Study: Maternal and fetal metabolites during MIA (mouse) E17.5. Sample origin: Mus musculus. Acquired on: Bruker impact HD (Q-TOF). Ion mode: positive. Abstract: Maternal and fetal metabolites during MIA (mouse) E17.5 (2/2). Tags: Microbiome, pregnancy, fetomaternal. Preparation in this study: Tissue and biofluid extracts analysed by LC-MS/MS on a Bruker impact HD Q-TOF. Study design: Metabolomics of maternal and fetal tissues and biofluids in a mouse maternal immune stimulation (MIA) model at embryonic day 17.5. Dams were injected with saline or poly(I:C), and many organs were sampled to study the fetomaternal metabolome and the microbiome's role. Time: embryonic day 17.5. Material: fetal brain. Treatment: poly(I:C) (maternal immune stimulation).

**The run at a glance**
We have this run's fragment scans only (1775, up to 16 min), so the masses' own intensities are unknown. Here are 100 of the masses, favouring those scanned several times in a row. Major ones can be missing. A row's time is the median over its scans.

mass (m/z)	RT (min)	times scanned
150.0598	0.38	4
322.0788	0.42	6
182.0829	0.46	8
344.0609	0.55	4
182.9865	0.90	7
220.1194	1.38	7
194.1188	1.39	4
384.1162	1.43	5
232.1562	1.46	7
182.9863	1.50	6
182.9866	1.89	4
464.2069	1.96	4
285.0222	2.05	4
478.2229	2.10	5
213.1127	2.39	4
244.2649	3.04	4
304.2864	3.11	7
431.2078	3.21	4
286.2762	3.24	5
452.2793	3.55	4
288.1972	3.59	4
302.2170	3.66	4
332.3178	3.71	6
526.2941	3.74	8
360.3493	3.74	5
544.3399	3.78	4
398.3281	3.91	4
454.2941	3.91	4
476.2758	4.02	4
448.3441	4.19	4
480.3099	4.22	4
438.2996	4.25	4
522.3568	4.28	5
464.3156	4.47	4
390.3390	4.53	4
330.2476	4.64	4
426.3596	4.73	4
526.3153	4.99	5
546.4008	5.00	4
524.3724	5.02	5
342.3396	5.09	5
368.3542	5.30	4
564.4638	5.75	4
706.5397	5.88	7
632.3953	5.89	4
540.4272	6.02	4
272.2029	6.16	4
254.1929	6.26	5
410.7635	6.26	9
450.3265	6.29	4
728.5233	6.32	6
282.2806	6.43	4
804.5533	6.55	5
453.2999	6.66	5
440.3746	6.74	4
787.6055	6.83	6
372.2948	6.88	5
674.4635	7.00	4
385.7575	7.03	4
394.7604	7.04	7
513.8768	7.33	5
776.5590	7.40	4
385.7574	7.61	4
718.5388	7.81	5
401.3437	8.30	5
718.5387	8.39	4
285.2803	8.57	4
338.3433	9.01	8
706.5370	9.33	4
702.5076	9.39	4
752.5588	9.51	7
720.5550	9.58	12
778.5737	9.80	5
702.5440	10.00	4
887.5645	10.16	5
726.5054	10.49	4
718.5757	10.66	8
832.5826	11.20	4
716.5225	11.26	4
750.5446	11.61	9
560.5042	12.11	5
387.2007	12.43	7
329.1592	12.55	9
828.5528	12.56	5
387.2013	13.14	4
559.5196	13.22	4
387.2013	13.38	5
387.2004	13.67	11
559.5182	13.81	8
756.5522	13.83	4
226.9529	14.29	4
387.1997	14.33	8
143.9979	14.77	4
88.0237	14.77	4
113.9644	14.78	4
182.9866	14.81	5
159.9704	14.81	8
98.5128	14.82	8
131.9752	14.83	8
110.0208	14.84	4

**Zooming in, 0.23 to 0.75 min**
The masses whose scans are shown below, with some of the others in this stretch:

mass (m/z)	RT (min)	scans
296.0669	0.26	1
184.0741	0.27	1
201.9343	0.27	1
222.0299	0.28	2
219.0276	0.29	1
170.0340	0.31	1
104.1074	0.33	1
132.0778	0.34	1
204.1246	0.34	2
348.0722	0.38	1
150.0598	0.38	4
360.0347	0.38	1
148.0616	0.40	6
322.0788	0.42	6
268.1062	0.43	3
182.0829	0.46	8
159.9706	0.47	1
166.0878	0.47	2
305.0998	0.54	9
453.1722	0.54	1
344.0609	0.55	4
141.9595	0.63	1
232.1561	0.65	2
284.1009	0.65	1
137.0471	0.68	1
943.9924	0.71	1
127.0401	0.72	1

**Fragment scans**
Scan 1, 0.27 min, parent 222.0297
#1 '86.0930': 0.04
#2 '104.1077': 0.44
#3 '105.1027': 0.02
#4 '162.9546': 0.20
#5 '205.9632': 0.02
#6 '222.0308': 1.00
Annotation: [M+K]+ of C5H14NO4P, probably Phosphocholine, C[N+](C)(C)CCOP(=O)([O-])O.
Peaks: 104.1077: C5H14NO+ choline | 162.9546: C2H5KO4P+ (C3H9N lost) | 222.0308: C5H14KNO4P+ (precursor)
Candidates for C5H14NO4P [M+K]+, with the chance of each: Phosphocholine, C[N+](C)(C)CCOP(=O)([O-])O, p=77% | not listed, p=23%

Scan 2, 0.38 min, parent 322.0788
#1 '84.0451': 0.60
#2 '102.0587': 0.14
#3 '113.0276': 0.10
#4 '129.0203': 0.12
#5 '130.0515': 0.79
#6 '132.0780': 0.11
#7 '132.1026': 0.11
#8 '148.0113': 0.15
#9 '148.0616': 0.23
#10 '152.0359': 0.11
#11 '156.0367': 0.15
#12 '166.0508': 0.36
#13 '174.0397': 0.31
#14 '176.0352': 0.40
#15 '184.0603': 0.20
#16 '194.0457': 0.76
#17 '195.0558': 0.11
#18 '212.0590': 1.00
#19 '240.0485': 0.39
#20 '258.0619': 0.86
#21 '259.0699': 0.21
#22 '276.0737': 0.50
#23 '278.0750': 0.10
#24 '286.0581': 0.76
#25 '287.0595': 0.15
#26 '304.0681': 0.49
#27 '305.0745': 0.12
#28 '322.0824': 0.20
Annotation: Likely formula C11H15NO10 ([M+H]+, ion C11H16NO10+). Likely class: Carboxylic acids and derivatives. This scan alone may not settle the call.
Peaks: 84.0451: C4H6NO+ | 129.0203: C5H5O4+ | 130.0515: C5H8NO3+ | 148.0616: C5H10NO4+ | 152.0359: C7H6NO3+ | 166.0508: C8H8NO3+ | 174.0397: C6H8NO5+ | 176.0352: C9H6NO3+ | 184.0603: C8H10NO4+ | 194.0457: C9H8NO4+ | 258.0619: C10H12NO7+ (CH2O2 + H2O lost) | 276.0737: C10H14NO8+ (CH2O2 lost) | 286.0581: C11H12NO8+ (2 H2O lost) | 304.0681: C11H14NO9+ (H2O lost)
Candidates for C11H15NO10 [M+H]+, with the chance of each: O=C(O)CCC(NC(=O)CC(O)(CC(=O)O)C(=O)O)C(=O)O, p=17% | O=C(O)CCC(NC(=O)C(O)(CC(=O)O)CC(=O)O)C(=O)O, p=6% | not listed, p=77%

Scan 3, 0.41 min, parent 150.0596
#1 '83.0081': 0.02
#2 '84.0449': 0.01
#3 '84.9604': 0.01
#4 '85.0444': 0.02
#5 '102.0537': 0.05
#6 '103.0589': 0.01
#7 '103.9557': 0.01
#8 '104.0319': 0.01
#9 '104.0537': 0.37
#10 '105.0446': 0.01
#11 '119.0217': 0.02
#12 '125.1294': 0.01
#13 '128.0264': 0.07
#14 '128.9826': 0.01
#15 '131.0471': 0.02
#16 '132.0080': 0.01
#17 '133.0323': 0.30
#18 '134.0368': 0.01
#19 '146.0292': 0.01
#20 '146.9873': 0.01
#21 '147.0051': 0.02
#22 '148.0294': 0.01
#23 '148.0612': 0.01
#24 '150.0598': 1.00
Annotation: [M+H]+ of C5H11NO2S, probably Methionine, CSCCC(N)C(=O)O. This scan alone may not settle the call.
Peaks: 102.0537: C4H8NO2+ (CH4S lost) | 104.0537: C4H10NS+ (CH2O2 lost) | 133.0323: C5H9O2S+ (NH3 lost) | 150.0598: C5H12NO2S+ (precursor)
Candidates for C5H11NO2S [M+H]+, with the chance of each: Methionine, CSCCC(N)C(=O)O, p=81% | not listed, p=19%

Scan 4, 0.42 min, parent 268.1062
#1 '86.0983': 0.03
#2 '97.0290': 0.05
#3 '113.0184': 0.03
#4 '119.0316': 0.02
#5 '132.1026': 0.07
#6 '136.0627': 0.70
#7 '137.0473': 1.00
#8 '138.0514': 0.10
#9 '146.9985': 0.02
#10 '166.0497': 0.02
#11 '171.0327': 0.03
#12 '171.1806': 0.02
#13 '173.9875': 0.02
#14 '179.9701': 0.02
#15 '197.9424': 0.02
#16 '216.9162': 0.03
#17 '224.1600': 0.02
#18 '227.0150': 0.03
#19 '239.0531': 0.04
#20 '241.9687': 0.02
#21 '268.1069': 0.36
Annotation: Tentatively Adenosine, Nc1ncnc2c1ncn2C1OC(CO)C(O)C1O or a related isomer (C10H13N5O4, [M+H]+). Likely class: Purine nucleosides. This scan alone may not settle the call.
Peaks: 97.0290: C5H5O2+ | 136.0627: C5H6N5+ | 137.0473: C5H5N4O+ | 268.1069: C10H14N5O4+ (precursor)
Candidates for C10H13N5O4 [M+H]+, with the chance of each: Adenosine, Nc1ncnc2c1ncn2C1OC(CO)C(O)C1O, p=26% | 2-(6-aminopurin-9-yl)-5-methoxyoxolane-3,4-diol, COC1OC(n2cnc3c(N)ncnc32)C(O)C1O, p=7% | not listed, p=67%

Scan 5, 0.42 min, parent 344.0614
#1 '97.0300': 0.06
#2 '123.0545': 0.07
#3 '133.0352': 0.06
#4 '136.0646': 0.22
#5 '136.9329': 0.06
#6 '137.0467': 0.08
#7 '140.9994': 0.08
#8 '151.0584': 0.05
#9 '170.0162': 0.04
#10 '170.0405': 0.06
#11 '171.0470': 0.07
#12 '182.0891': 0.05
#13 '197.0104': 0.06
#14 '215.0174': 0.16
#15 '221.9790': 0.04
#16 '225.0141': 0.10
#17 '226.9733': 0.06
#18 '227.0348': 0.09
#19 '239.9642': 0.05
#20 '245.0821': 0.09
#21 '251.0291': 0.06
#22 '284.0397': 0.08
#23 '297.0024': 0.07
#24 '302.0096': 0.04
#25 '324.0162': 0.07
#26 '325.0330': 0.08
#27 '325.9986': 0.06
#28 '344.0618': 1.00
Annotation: Ion formula probably C11H15NNaO10+. This scan alone may not settle the call.

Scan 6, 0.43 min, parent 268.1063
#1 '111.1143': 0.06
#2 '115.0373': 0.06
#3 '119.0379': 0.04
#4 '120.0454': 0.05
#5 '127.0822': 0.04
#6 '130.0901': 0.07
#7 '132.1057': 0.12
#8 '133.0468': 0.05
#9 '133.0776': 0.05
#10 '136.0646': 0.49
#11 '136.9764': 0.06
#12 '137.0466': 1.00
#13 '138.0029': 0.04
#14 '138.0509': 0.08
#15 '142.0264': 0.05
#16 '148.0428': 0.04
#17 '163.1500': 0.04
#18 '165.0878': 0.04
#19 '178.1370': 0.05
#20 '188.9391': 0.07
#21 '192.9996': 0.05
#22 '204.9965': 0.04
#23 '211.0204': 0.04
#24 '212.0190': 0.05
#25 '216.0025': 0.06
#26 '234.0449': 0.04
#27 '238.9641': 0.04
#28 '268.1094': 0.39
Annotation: Likely formula C10H13N5O4 ([M+H]+, ion C10H14N5O4+).
Peaks: 120.0454: C7H6NO+ | 133.0776: C8H9N2+ | 137.0466: C5H5N4O+ | 142.0264: C4H4N3O3+

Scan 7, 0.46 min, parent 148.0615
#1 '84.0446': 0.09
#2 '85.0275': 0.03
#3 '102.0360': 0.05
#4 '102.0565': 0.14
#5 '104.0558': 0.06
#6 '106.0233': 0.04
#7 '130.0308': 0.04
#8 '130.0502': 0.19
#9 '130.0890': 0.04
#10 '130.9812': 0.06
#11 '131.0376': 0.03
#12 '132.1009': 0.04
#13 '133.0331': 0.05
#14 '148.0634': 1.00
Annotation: Losses from the precursor: H2O to 130.0502, CH2O2 to 102.0565, CH2O2 + H2O to 84.0446. Fragments with one fitting formula: 102.0565 C4H8NO2+. Formula: undetermined. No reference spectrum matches.

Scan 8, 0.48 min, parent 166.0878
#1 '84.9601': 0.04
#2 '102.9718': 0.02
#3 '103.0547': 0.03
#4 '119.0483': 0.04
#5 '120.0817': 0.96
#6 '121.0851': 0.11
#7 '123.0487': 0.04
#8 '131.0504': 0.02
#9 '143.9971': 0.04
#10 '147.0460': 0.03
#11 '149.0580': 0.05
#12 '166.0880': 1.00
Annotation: [M+H]+ of C9H11NO2; best candidate, uncertain: Phenylalanine, NC(Cc1ccccc1)C(=O)O. This scan alone may not settle the call.
Peaks: 120.0817: C8H10N+ (CH2O2 lost) | 166.0880: C9H12NO2+ (precursor)
Candidates for C9H11NO2 [M+H]+, with the chance of each: Phenylalanine, NC(Cc1ccccc1)C(=O)O, p=58% | not listed, p=42%

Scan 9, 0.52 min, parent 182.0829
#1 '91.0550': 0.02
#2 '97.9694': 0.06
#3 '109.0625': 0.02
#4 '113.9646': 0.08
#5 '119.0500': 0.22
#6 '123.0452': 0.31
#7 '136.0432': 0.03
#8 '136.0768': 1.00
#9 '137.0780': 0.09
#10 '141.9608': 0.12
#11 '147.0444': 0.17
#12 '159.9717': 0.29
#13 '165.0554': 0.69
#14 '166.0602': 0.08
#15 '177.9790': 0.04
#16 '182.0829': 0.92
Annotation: Losses from the precursor: NH3 to 165.0554, H2O + NH3 to 147.0444, CH2O2 to 136.0768. Formula candidates: C9H12NO3+ 0.87. If right, neutral C9H11NO3, [M+H]+. Assuming C9H12NO3+: assigned ions: 165.0554 C9H9O3+, 147.0444 C9H7O2+, 136.0768 C8H10NO+, 123.0452 C7H7O2+, 119.0500 C8H7O+. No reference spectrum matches.

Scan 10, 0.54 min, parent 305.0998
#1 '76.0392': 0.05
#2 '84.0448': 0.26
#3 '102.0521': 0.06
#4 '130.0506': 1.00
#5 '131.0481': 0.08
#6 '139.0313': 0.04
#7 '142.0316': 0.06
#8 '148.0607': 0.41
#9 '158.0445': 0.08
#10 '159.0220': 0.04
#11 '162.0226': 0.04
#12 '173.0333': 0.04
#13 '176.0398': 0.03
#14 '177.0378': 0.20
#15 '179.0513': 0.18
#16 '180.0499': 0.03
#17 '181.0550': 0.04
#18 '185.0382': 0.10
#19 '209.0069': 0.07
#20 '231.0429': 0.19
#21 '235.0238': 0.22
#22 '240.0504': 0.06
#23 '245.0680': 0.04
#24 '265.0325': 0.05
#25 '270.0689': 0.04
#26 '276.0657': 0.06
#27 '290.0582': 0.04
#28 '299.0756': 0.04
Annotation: Likely formula C11H16N2O8 ([M+H]+, ion C11H17N2O8+).
Peaks: 76.0392: C2H6NO2+ | 84.0448: C4H6NO+ | 130.0506: C5H8NO3+ | 131.0481: C9H7O+ | 148.0607: C5H10NO4+ | 158.0445: C6H8NO4+ | 240.0504: C10H10NO6+ | 245.0680: C10H13O7+ (CH4N2O lost)
Candidates for C11H16N2O8 [M+H]+, with the chance of each: spaglumic acid, CC(=O)NC(CC(=O)O)C(=O)NC(CCC(=O)O)C(=O)O, p=13% | CC(=O)NC(CC(=O)NC(CCC(=O)O)C(=O)O)C(=O)O, p=8% | not listed, p=79%

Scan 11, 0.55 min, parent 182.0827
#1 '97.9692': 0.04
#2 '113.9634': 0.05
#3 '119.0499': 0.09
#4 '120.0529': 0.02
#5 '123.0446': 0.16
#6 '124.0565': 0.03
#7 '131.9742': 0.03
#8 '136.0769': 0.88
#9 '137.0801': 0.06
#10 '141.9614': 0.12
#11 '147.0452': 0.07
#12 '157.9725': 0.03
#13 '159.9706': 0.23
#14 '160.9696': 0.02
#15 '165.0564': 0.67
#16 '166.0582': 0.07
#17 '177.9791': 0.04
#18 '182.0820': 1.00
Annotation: Losses from the precursor: NH3 to 165.0564, CH2O2 to 136.0769. Formula candidates: C9H12NO3+ 0.87. If right, neutral C9H11NO3, [M+H]+. Assuming C9H12NO3+: fragments: 165.0564 C9H9O3+, 147.0452 C9H7O2+, 136.0769 C8H10NO+, 123.0446 C7H7O2+, 119.0499 C8H7O+. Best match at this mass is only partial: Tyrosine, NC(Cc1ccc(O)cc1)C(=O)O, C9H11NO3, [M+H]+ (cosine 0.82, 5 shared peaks).

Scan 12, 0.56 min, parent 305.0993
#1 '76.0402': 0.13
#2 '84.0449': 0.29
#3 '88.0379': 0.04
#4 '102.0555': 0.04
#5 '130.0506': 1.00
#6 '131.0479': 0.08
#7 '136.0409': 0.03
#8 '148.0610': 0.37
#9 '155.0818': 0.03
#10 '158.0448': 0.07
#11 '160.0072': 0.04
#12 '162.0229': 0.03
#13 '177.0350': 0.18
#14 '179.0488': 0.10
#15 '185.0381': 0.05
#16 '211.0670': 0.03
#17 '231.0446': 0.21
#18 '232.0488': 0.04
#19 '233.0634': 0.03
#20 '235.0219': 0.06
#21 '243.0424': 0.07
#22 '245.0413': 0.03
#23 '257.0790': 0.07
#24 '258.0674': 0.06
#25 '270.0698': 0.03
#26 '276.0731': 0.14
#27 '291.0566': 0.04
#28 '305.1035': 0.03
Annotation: Likely formula C11H16N2O8 ([M+H]+, ion C11H17N2O8+).
Peaks: 76.0402: C2H6NO2+ | 84.0449: C4H6NO+ | 130.0506: C5H8NO3+ | 131.0479: C9H7O+ | 148.0610: C5H10NO4+ | 158.0448: C6H8NO4+ | 235.0219: C6H7N2O8+ (C5H10 lost) | 257.0790: C10H13N2O6+ (CH4O2 lost) | 276.0731: C10H14NO8+ (CH3N lost)
Candidates for C11H16N2O8 [M+H]+, with the chance of each: spaglumic acid, CC(=O)NC(CC(=O)O)C(=O)NC(CCC(=O)O)C(=O)O, p=13% | CC(=O)NC(CC(=O)NC(CCC(=O)O)C(=O)O)C(=O)O, p=8% | not listed, p=79%

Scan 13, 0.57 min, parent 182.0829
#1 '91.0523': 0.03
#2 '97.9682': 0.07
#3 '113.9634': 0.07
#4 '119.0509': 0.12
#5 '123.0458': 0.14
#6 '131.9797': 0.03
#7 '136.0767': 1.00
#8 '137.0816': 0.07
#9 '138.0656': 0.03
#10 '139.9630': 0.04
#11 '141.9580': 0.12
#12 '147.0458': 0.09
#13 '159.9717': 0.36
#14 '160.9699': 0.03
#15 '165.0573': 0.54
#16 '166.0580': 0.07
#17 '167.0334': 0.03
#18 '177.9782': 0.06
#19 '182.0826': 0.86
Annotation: [M+H]+ of C9H11NO3, probably Tyrosine, NC(Cc1ccc(O)cc1)C(=O)O. Likely class: Carboxylic acids and derivatives. This scan alone may not settle the call.
Peaks: 119.0509: C8H7O+ (CH5NO2 lost) | 123.0458: C7H7O2+ (C2H5NO lost) | 136.0767: C8H10NO+ tyrosine immonium | 147.0458: C9H7O2+ (H2O + NH3 lost) | 182.0826: C9H12NO3+ (precursor)
Candidates for C9H11NO3 [M+H]+, with the chance of each: Tyrosine, NC(Cc1ccc(O)cc1)C(=O)O, p=86% | not listed, p=14%

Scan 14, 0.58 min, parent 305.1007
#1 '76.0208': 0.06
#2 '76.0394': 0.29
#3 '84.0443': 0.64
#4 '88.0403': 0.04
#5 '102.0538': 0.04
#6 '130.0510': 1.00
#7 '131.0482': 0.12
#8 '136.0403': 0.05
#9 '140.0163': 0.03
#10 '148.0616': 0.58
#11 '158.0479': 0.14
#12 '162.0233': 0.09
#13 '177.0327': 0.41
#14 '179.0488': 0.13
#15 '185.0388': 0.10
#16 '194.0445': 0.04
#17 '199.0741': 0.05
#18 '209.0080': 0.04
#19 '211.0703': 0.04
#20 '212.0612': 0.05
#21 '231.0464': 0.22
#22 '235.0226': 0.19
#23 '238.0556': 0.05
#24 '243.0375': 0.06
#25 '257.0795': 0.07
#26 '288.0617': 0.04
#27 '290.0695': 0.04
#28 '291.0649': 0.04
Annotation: Likely formula C11H16N2O8 ([M+H]+, ion C11H17N2O8+).
Peaks: 76.0394: C2H6NO2+ | 84.0443: C4H6NO+ | 130.0510: C5H8NO3+ | 131.0482: C9H7O+ | 136.0403: C7H6NO2+ | 148.0616: C5H10NO4+ | 199.0741: C8H11N2O4+ | 209.0080: C9H5O6+ | 211.0703: C9H11N2O4+ (C2H6O4 lost) | 235.0226: C6H7N2O8+ (C5H10 lost) | 238.0556: C7H12NO8+ (C4H5N lost) | 257.0795: C10H13N2O6+ (CH4O2 lost)
Candidates for C11H16N2O8 [M+H]+, with the chance of each: spaglumic acid, CC(=O)NC(CC(=O)O)C(=O)NC(CCC(=O)O)C(=O)O, p=13% | CC(=O)NC(CC(=O)NC(CCC(=O)O)C(=O)O)C(=O)O, p=8% | not listed, p=79%

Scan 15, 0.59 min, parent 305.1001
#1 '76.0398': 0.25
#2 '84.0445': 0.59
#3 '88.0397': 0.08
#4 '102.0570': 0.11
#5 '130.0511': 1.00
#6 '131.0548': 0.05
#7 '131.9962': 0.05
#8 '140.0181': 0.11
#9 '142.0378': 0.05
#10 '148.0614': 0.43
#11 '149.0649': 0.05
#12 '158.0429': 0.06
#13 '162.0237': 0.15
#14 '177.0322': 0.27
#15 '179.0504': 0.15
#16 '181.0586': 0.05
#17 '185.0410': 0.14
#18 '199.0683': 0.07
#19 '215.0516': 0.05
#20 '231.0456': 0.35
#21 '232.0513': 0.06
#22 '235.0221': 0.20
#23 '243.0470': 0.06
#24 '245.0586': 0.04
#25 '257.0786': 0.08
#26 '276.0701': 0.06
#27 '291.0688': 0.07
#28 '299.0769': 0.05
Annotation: Likely formula C11H16N2O8 ([M+H]+, ion C11H17N2O8+).
Peaks: 76.0398: C2H6NO2+ | 84.0445: C4H6NO+ | 88.0397: C3H6NO2+ | 102.0570: C4H8NO2+ | 130.0511: C5H8NO3+ | 140.0181: C2H6NO6+ | 148.0614: C5H10NO4+ | 177.0322: C8H5N2O3+ | 185.0410: C3H9N2O7+ | 215.0516: C4H11N2O8+ (C7H6 lost) | 235.0221: C6H7N2O8+ (C5H10 lost) | 257.0786: C10H13N2O6+ (CH4O2 lost) | 276.0701: C10H14NO8+ (CH3N lost)
Candidates for C11H16N2O8 [M+H]+, with the chance of each: spaglumic acid, CC(=O)NC(CC(=O)O)C(=O)NC(CCC(=O)O)C(=O)O, p=13% | CC(=O)NC(CC(=O)NC(CCC(=O)O)C(=O)O)C(=O)O, p=8% | not listed, p=79%

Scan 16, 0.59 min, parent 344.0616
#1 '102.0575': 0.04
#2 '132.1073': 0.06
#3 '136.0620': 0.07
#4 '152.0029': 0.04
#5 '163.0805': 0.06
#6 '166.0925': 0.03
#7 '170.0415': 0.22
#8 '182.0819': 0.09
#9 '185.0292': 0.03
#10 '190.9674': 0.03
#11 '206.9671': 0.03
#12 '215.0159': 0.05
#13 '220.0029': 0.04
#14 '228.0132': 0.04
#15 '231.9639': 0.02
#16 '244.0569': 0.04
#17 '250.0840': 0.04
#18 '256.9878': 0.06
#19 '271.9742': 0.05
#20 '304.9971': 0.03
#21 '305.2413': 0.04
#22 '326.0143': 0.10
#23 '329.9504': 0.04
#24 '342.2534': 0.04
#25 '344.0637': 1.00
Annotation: Ion formula probably C11H15NNaO10+. This scan alone may not settle the call.

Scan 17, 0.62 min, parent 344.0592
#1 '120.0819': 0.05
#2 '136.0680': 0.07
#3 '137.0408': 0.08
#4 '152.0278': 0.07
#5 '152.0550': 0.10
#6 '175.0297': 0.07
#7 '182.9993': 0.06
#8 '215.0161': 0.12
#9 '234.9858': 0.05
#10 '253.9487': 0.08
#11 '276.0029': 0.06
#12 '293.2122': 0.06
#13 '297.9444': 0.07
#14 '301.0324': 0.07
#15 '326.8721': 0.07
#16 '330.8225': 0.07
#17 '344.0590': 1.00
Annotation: Ion formula probably C11H15NNaO10+. This scan alone may not settle the call.

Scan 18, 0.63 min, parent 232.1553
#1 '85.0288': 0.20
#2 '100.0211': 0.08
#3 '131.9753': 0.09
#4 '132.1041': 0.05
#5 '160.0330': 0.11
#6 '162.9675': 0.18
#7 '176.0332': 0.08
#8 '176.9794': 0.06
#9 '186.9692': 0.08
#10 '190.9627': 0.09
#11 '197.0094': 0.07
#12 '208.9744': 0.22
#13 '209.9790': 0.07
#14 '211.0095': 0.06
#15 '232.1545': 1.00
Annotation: Ion formula probably C11H22NO4+. This scan alone may not settle the call.

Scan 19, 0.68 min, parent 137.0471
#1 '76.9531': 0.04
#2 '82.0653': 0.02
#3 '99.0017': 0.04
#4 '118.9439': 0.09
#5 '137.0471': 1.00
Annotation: Ion formula probably C5H5N4O+. May be an in-source fragment.

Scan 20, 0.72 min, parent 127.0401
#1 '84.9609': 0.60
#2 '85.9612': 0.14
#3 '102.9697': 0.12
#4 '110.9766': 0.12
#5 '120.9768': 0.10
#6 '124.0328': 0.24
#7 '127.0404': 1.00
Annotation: Reads as inorganic or metal-containing ion. This scan alone may not settle the call.

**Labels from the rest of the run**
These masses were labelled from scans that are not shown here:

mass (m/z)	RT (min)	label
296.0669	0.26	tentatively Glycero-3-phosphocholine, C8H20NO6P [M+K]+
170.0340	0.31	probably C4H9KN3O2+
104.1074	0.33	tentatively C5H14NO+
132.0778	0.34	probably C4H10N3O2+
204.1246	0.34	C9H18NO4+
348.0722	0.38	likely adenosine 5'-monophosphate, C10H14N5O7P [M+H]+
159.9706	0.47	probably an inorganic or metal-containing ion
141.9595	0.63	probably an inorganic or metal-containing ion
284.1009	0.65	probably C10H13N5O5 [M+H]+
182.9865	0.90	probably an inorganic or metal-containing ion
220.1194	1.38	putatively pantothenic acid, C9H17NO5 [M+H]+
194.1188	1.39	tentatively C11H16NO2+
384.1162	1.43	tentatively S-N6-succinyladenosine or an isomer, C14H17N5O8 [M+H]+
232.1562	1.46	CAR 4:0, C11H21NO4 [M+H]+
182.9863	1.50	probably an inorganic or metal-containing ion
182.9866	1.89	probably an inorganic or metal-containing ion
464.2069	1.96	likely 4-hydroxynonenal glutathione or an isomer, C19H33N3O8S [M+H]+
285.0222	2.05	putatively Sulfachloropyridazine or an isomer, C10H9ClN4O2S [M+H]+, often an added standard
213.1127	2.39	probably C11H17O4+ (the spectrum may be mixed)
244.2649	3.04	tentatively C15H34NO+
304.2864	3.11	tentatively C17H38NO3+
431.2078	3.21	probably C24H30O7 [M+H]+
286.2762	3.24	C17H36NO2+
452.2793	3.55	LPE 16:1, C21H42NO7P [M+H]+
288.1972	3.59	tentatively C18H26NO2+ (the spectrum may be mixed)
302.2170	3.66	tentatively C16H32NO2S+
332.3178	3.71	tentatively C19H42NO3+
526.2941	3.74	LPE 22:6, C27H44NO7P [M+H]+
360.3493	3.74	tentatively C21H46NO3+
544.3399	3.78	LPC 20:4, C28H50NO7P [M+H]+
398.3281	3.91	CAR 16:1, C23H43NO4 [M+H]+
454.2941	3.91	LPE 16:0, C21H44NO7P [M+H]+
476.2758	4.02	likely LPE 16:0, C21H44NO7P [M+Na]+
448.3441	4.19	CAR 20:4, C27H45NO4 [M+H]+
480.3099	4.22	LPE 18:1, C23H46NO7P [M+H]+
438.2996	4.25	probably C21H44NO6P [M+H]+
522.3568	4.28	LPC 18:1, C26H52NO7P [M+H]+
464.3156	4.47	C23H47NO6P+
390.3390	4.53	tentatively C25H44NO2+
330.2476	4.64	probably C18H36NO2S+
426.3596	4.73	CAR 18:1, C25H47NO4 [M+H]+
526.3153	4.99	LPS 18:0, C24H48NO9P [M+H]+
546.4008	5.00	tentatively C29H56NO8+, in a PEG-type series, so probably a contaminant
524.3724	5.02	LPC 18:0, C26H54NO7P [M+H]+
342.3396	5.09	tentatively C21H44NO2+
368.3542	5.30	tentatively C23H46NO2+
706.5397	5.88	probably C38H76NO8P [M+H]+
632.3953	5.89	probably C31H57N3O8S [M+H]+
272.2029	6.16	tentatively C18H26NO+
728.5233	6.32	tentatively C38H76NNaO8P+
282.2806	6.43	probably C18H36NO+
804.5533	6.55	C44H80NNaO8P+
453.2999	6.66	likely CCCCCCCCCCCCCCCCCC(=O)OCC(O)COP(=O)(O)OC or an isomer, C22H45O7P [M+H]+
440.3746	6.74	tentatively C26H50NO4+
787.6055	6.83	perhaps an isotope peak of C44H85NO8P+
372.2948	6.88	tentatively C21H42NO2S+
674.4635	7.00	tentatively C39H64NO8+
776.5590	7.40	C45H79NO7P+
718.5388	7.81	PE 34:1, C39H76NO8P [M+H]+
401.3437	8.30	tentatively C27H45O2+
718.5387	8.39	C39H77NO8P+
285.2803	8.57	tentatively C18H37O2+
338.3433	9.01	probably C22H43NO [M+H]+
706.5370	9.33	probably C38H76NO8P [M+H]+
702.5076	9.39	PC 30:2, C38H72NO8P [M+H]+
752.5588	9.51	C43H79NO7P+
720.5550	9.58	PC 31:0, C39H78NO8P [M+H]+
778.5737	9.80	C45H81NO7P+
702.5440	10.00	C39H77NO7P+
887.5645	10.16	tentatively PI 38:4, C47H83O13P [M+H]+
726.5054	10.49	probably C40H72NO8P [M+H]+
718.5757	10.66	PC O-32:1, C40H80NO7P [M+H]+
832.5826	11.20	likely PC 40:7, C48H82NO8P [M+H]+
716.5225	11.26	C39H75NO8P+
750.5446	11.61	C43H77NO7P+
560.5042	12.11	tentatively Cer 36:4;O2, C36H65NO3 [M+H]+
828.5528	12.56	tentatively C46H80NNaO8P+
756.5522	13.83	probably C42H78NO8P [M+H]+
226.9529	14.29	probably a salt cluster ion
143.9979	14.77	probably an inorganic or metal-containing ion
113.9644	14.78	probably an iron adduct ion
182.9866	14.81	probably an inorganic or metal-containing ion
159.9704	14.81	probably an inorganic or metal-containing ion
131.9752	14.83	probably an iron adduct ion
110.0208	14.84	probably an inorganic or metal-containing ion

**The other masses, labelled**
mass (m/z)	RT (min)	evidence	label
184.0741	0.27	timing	probably [M+H]+ of the molecule that gives 222.0299 (likely Phosphocholine)
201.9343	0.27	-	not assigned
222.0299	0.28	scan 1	likely Phosphocholine, C5H14NO4P [M+K]+
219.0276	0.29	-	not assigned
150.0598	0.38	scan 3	likely Methionine, C5H11NO2S [M+H]+
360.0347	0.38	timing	probably [M+K]+ of the molecule that gives 322.0788 (C11H15NO10)
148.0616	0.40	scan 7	not assigned
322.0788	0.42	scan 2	probably C11H15NO10 [M+H]+
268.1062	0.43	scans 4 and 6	tentatively Adenosine or an isomer, C10H13N5O4 [M+H]+
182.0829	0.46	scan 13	likely Tyrosine, C9H11NO3 [M+H]+
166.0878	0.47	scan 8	tentatively Phenylalanine, C9H11NO2 [M+H]+
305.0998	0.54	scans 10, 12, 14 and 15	probably C11H16N2O8 [M+H]+
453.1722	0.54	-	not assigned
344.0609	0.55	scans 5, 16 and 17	tentatively C11H15NNaO10+
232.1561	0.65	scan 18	tentatively C11H22NO4+
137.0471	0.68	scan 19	tentatively C5H5N4O+
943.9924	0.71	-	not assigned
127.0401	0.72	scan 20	probably an inorganic or metal-containing ion
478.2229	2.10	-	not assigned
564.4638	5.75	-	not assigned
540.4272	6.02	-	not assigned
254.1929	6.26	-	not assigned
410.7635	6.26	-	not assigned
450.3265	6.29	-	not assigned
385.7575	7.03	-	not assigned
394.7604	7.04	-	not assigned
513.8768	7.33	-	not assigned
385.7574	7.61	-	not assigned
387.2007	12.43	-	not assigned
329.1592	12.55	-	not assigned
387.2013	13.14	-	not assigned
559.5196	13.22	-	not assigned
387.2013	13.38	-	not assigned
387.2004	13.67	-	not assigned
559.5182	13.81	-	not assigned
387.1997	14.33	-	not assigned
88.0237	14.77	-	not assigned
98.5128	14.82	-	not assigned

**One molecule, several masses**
- At 0.28 min, 2 masses probably come from one molecule, likely Phosphocholine (C5H14NO4P): 222.0299 [M+K]+ and 184.0741 [M+H]+.
- At 0.42 min, 2 masses probably come from one molecule, C11H15NO10: 322.0788 [M+H]+ and 360.0347 [M+K]+.